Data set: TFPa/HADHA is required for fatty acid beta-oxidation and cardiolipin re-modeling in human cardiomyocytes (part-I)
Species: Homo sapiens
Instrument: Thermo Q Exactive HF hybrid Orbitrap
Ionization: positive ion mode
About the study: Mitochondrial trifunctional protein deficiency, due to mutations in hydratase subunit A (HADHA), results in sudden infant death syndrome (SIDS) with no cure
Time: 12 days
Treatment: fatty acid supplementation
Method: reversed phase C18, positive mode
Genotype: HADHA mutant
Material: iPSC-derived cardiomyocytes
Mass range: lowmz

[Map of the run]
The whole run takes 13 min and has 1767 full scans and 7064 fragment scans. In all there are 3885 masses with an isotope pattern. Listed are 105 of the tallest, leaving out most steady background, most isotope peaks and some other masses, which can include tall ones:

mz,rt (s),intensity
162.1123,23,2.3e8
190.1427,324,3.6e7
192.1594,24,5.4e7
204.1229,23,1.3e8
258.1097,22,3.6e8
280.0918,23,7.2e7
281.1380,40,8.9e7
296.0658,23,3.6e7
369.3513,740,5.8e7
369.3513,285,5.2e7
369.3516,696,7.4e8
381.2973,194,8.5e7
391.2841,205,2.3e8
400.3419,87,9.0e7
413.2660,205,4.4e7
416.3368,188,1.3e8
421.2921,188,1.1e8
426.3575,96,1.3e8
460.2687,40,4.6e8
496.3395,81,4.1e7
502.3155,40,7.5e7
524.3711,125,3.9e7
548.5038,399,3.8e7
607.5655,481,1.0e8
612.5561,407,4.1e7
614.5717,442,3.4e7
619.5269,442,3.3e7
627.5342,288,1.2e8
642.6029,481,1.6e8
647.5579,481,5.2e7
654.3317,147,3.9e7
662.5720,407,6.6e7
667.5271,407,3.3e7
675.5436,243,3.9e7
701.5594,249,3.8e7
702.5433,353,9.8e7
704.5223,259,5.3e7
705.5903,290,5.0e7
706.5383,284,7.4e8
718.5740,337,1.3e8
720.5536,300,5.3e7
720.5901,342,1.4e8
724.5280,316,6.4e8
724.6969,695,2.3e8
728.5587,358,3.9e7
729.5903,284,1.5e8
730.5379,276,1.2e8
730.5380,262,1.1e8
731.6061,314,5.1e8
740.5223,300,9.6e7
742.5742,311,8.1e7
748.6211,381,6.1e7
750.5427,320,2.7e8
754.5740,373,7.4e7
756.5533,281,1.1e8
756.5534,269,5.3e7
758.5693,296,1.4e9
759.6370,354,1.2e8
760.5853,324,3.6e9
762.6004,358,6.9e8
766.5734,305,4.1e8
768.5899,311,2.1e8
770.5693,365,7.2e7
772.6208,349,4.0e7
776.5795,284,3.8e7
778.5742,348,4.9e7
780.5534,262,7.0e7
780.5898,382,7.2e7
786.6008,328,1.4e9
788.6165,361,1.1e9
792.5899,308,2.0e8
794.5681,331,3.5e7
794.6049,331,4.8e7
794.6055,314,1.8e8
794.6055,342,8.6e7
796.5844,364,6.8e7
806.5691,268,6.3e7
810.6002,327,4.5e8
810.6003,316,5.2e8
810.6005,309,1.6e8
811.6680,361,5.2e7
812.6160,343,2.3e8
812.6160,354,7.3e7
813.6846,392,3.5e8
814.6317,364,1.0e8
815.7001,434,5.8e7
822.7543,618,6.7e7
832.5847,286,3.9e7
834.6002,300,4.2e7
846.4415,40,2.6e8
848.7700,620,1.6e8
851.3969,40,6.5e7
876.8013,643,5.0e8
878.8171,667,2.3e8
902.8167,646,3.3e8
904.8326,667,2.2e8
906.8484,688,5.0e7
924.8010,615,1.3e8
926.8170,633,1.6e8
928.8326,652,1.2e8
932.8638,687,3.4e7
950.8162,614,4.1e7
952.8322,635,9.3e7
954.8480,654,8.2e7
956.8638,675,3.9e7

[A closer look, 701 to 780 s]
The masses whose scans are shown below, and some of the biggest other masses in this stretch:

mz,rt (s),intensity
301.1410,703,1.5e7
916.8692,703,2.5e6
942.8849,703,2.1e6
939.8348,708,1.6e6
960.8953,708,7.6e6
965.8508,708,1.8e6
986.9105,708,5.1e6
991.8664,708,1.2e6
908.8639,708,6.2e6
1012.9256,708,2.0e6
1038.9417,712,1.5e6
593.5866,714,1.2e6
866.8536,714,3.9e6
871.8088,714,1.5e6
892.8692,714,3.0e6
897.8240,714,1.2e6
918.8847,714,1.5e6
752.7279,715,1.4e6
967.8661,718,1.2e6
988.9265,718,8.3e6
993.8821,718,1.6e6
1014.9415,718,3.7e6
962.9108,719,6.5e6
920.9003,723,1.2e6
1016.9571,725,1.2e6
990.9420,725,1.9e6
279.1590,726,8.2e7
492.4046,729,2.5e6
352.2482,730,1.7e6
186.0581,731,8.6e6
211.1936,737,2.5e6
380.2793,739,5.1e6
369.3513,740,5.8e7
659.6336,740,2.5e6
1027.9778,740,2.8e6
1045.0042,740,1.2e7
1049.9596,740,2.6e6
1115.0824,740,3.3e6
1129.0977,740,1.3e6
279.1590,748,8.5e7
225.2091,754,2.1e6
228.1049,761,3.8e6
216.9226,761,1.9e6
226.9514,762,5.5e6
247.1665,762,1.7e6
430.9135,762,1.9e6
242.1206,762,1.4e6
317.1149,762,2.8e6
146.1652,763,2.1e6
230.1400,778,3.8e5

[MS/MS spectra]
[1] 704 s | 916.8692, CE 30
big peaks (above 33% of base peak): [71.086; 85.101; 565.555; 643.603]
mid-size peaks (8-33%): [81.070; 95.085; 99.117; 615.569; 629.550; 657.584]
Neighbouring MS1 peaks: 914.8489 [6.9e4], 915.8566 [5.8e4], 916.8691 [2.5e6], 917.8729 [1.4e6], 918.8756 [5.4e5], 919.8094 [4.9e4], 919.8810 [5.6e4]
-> Ion C59H114NO5+, likely [M+NH4]+ of C59H110O5; structure open. Estimated probability 0.74.
Assigned peaks: 71.086 C5H11+ | 81.070 C6H9+ | 85.101 C6H13+ | 95.085 C7H11+ | 99.117 C7H15+ | 565.555 C37H73O3+ | 615.569 C41H75O3+ | 643.603 C43H79O3+

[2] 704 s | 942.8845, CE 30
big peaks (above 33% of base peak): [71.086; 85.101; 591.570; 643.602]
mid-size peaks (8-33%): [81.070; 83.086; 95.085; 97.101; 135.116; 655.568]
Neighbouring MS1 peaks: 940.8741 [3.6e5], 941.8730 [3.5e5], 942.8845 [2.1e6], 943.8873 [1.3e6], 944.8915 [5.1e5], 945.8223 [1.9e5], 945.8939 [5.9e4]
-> Best ion formula, uncertain: C61H116NO5+. Estimated probability 0.76.
Assigned peaks: 71.086 C5H11+ | 81.070 C6H9+ | 83.086 C6H11+ | 85.101 C6H13+ | 95.085 C7H11+ | 97.101 C7H13+ | 135.116 C10H15+ | 591.570 C39H75O3+ | 643.602 C43H79O3+

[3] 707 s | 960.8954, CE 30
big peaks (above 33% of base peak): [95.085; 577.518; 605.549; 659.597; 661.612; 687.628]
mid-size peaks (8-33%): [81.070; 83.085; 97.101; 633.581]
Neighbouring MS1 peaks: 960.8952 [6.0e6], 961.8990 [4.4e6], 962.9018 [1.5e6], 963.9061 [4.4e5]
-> Lipid: TG 58:2 (C61H114O6, [M+NH4]+).
Assigned peaks: 81.070 C6H9+ | 83.085 C6H11+ | 95.085 C7H11+ | 97.101 C7H13+ | 577.518 C37H69O4+ | 605.549 C39H73O4+ | 633.581 C41H77O4+ | 659.597 C43H79O4+ | 661.612 C43H81O4+ | 687.628 C45H83O4+

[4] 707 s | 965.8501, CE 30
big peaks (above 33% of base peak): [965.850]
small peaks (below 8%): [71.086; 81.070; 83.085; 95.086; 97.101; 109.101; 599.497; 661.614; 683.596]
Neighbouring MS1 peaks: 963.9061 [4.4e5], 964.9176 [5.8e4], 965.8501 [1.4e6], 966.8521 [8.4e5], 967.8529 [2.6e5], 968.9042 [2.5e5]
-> Comes out with scan 3, and together they fit one molecule, C61H114O6, as [M+NH4]+ there and [M+Na]+ here. That would make the ion C61H114NaO6+.
Assigned peaks: 71.086 C5H11+ | 81.070 C6H9+ | 83.085 C6H11+ | 95.086 C7H11+ | 97.101 C7H13+ | 109.101 C8H13+ | 661.614 C43H81O4+ | 965.850 C61H114NaO6+ precursor

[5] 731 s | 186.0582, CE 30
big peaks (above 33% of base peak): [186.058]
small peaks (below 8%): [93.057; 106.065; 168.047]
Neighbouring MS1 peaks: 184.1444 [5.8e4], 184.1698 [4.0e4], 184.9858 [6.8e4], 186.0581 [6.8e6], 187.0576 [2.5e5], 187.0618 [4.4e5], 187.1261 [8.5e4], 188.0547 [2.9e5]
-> Best ion formula, uncertain: C8H12NO2S+. The call may need more than this one scan. Estimated probability 0.82.
Assigned peaks: 93.057 C6H7N+• | 106.065 C7H8N+ (loss of CH4O2S) | 168.047 C8H10NOS+ (loss of H2O) | 186.058 C8H12NO2S+ precursor

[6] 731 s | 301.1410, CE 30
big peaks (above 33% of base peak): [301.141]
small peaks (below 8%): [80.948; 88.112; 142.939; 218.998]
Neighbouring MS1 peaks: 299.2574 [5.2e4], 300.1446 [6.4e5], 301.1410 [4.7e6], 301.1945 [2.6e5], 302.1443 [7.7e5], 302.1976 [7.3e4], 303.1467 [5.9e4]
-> The ion is C16H22NaO4+. This ion alone may not settle the call.

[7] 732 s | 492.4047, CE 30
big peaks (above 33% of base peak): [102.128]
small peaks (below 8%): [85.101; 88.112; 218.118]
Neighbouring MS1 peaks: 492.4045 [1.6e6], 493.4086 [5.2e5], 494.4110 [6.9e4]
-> Best ion formula, uncertain: C30H54NO4+. Estimated probability 0.84.
Assigned peaks: 85.101 C6H13+ | 102.128 C6H16N+

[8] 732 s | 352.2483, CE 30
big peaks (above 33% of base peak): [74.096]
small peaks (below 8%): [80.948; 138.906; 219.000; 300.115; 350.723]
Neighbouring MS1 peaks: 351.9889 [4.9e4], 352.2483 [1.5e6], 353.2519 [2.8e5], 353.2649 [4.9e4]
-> Best ion formula, uncertain: C20H34NO4+. Estimated probability 0.63.
Assigned peaks: 74.096 C4H12N+

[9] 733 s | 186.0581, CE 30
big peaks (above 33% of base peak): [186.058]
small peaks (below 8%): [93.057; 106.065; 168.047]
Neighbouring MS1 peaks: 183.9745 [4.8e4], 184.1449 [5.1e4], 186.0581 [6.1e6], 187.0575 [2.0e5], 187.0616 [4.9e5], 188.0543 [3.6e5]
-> Best ion formula, uncertain: C8H12NO2S+. The call may need more than this one scan. Estimated probability 0.82.
Assigned peaks: 93.057 C6H7N+• | 106.065 C7H8N+ (loss of CH4O2S) | 168.047 C8H10NOS+ (loss of H2O) | 186.058 C8H12NO2S+ precursor

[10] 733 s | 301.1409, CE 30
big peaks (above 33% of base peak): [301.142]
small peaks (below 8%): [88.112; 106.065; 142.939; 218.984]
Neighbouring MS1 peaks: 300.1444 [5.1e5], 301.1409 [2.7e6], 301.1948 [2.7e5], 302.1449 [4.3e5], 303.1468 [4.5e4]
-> The ion is C16H22NaO4+. This ion alone may not settle the call.

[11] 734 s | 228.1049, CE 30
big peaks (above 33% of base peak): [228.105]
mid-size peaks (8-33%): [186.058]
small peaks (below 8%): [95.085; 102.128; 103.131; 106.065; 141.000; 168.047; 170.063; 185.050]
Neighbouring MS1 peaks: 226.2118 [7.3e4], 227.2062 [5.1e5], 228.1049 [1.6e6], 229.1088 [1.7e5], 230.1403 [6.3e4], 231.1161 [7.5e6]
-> Mass differences fit C3H6 to 186.058. Tentative formulas, best first: C11H18NO2S+ 0.81. If right, neutral C11H17NO2S, [M+H]+. If C11H18NO2S+: assigned ions: 186.058 C8H12NO2S+, 168.047 C8H10NOS+, 141.000 C6H5O2S+, 106.065 C7H8N+, 95.085 C7H11+.

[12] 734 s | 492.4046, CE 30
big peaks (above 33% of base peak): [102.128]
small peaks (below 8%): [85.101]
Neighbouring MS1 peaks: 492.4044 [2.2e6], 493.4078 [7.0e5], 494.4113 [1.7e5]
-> Best ion formula, uncertain: C30H54NO4+. Estimated probability 0.69.
Assigned peaks: 85.101 C6H13+ | 102.128 C6H16N+

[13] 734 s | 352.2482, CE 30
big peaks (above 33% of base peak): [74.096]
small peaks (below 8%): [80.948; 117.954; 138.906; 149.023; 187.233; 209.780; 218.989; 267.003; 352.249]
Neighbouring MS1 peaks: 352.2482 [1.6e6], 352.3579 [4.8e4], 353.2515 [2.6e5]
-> Best ion formula, uncertain: C20H34NO4+. Estimated probability 0.63.
Assigned peaks: 74.096 C4H12N+ | 352.249 C20H34NO4+ precursor

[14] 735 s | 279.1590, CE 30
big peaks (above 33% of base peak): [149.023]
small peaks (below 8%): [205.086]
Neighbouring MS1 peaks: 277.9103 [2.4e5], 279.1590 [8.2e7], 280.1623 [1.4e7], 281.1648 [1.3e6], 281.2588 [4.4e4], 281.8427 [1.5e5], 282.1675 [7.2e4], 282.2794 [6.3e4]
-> [M+H]+ of C16H22O4; a weak lead is Dibutyl phthalate, CCCCOC(=O)c1ccccc1C(=O)OCCCC or something close to it. Estimated probability 0.57. Class: Benzene and substituted derivatives.
Chance of each structure for C16H22O4 [M+H]+: Dibutyl phthalate, CCCCOC(=O)c1ccccc1C(=O)OCCCC: 0.44 | Diisobutyl phthalate, CC(C)COC(=O)c1ccccc1C(=O)OCC(C)C: 0.06 | Octyl hydrogen phthalate, CCCCCCCCOC(=O)c1ccccc1C(=O)O: 0.05 | something else: 0.45
Assigned peaks: 149.023 C8H5O3+

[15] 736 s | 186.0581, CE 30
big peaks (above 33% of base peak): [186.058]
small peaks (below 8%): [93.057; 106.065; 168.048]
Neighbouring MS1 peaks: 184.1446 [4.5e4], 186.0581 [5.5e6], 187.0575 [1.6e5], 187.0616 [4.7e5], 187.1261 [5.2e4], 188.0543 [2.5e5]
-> Best ion formula, uncertain: C8H12NO2S+. The call may need more than this one scan. Estimated probability 0.73.
Assigned peaks: 93.057 C6H7N+• | 106.065 C7H8N+ (loss of CH4O2S) | 168.048 C8H10NOS+ (loss of H2O) | 186.058 C8H12NO2S+ precursor

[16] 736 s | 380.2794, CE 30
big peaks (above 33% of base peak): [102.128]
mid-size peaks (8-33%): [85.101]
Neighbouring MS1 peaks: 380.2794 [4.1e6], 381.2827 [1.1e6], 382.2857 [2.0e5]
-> Best ion formula, uncertain: C22H38NO4+. Estimated probability 0.82.
Assigned peaks: 85.101 C6H13+ | 102.128 C6H16N+

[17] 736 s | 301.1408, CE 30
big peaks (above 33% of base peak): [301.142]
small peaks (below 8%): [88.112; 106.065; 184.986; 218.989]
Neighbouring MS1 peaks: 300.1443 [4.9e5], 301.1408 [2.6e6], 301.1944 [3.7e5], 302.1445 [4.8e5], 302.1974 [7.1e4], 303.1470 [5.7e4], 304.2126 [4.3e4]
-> The ion is C16H22NaO4+. This ion alone may not settle the call.

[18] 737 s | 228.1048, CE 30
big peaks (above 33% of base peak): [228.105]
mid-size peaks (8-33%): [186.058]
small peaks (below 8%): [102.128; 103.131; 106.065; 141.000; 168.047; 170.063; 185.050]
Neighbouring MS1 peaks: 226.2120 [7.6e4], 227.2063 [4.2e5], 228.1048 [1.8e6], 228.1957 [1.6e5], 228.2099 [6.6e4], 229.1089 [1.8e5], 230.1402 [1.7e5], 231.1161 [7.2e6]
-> Mass differences fit C3H6 to 186.058. Tentative formulas, best first: C11H18NO2S+ 0.79. If right, neutral C11H17NO2S, [M+H]+. If C11H18NO2S+: fragments: 186.058 C8H12NO2S+, 170.063 C8H12NOS+, 168.047 C8H10NOS+, 141.000 C6H5O2S+, 106.065 C7H8N+.

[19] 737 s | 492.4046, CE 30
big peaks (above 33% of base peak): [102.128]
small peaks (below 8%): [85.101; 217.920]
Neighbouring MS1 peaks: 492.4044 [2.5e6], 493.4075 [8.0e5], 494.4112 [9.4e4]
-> Best ion formula, uncertain: C30H54NO4+. Estimated probability 0.64.
Assigned peaks: 85.101 C6H13+ | 102.128 C6H16N+

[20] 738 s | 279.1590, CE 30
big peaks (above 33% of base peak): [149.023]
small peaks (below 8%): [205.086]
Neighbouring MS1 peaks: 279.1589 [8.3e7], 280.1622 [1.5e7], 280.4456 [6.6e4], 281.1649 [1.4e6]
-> [M+H]+ of C16H22O4; a weak lead is Dibutyl phthalate, CCCCOC(=O)c1ccccc1C(=O)OCCCC or something close to it. Estimated probability 0.57. Class: Benzene and substituted derivatives.
Chance of each structure for C16H22O4 [M+H]+: Dibutyl phthalate, CCCCOC(=O)c1ccccc1C(=O)OCCCC: 0.44 | Diisobutyl phthalate, CC(C)COC(=O)c1ccccc1C(=O)OCC(C)C: 0.04 | Octyl hydrogen phthalate, CCCCCCCCOC(=O)c1ccccc1C(=O)O: 0.03 | Butyl isobutyl phthalate, CCCCOC(=O)c1ccccc1C(=O)OCC(C)C: 0.03 | something else: 0.46
Assigned peaks: 149.023 C8H5O3+

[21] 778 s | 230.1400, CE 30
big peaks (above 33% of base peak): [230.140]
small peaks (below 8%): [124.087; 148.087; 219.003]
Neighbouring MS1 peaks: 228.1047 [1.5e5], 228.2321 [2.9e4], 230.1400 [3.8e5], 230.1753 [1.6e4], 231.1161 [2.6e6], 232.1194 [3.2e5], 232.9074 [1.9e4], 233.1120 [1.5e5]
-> Best ion formula, uncertain: C12H16N5+. Estimated probability 0.84.
Assigned peaks: 124.087 C6H10N3+ | 148.087 C8H10N3+ (loss of C4H6N2) | 230.140 C12H16N5+ precursor

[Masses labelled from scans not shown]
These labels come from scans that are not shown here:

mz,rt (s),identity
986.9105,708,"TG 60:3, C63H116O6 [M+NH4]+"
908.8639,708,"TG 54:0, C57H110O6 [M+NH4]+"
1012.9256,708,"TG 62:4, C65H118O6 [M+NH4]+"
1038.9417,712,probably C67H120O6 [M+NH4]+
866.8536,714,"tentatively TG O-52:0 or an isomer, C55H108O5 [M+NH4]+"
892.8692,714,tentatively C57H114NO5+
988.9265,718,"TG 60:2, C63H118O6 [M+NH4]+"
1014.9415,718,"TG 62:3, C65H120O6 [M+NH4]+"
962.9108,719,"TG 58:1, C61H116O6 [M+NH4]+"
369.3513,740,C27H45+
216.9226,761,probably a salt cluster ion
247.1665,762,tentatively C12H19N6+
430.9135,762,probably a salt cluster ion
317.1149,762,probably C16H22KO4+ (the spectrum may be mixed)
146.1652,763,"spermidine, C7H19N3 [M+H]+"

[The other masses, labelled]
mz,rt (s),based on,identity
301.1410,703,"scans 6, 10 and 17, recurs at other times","probably C16H22NaO4+ (perhaps background, or a peak's tail)"
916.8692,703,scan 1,probably C59H110O5 [M+NH4]+
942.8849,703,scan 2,tentatively C61H116NO5+
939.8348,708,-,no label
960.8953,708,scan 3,"TG 58:2, C61H114O6 [M+NH4]+"
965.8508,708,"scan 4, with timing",probably [M+Na]+ of the molecule that gives 960.8953 (TG 58:2)
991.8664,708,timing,probably [M+Na]+ of the molecule that gives 986.9105 (TG 60:3)
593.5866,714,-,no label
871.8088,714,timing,probably [M+Na]+ of the molecule that gives 866.8536 (tentatively TG O-52:0 or an isomer)
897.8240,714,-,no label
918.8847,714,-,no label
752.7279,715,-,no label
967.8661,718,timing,probably [M+Na]+ of the molecule that gives 962.9108 (TG 58:1)
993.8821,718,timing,probably [M+Na]+ of the molecule that gives 988.9265 (TG 60:2)
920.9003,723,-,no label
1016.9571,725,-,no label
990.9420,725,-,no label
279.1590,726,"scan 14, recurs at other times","tentatively Dibutyl phthalate or an isomer, C16H22O4 [M+H]+, usually a lab contaminant (perhaps background, or a peak's tail)"
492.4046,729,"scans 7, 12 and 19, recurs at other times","tentatively C30H54NO4+ (perhaps background, or a peak's tail)"
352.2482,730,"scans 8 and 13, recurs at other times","tentatively C20H34NO4+ (perhaps background, or a peak's tail)"
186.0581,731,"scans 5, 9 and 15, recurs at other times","tentatively C8H12NO2S+ (perhaps background, or a peak's tail)"
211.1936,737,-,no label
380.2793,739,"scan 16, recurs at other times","tentatively C22H38NO4+ (perhaps background, or a peak's tail)"
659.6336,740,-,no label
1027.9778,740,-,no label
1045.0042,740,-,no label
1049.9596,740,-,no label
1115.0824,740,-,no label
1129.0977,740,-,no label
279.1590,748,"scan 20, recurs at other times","tentatively Dibutyl phthalate or an isomer, C16H22O4 [M+H]+, usually a lab contaminant (perhaps background, or a peak's tail)"
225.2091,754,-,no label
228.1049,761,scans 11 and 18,no label
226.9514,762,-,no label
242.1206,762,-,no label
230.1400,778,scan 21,tentatively C12H16N5+

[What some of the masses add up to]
- At 708 s, 2 masses probably come from one molecule, TG 58:2 (C61H114O6): 960.8953 [M+NH4]+ and 965.8508 [M+Na]+.
- At 708 s, 2 masses probably come from one molecule, TG 60:3 (C63H116O6): 986.9105 [M+NH4]+ and 991.8664 [M+Na]+.
- At 714 s, 2 masses probably come from one molecule, tentatively TG O-52:0 or an isomer (C55H108O5): 866.8536 [M+NH4]+ and 871.8088 [M+Na]+.
- At 718 s, 2 masses probably come from one molecule, TG 60:2 (C63H118O6): 988.9265 [M+NH4]+ and 993.8821 [M+Na]+.
- At 719 s, 2 masses probably come from one molecule, TG 58:1 (C61H116O6): 962.9108 [M+NH4]+ and 967.8661 [M+Na]+.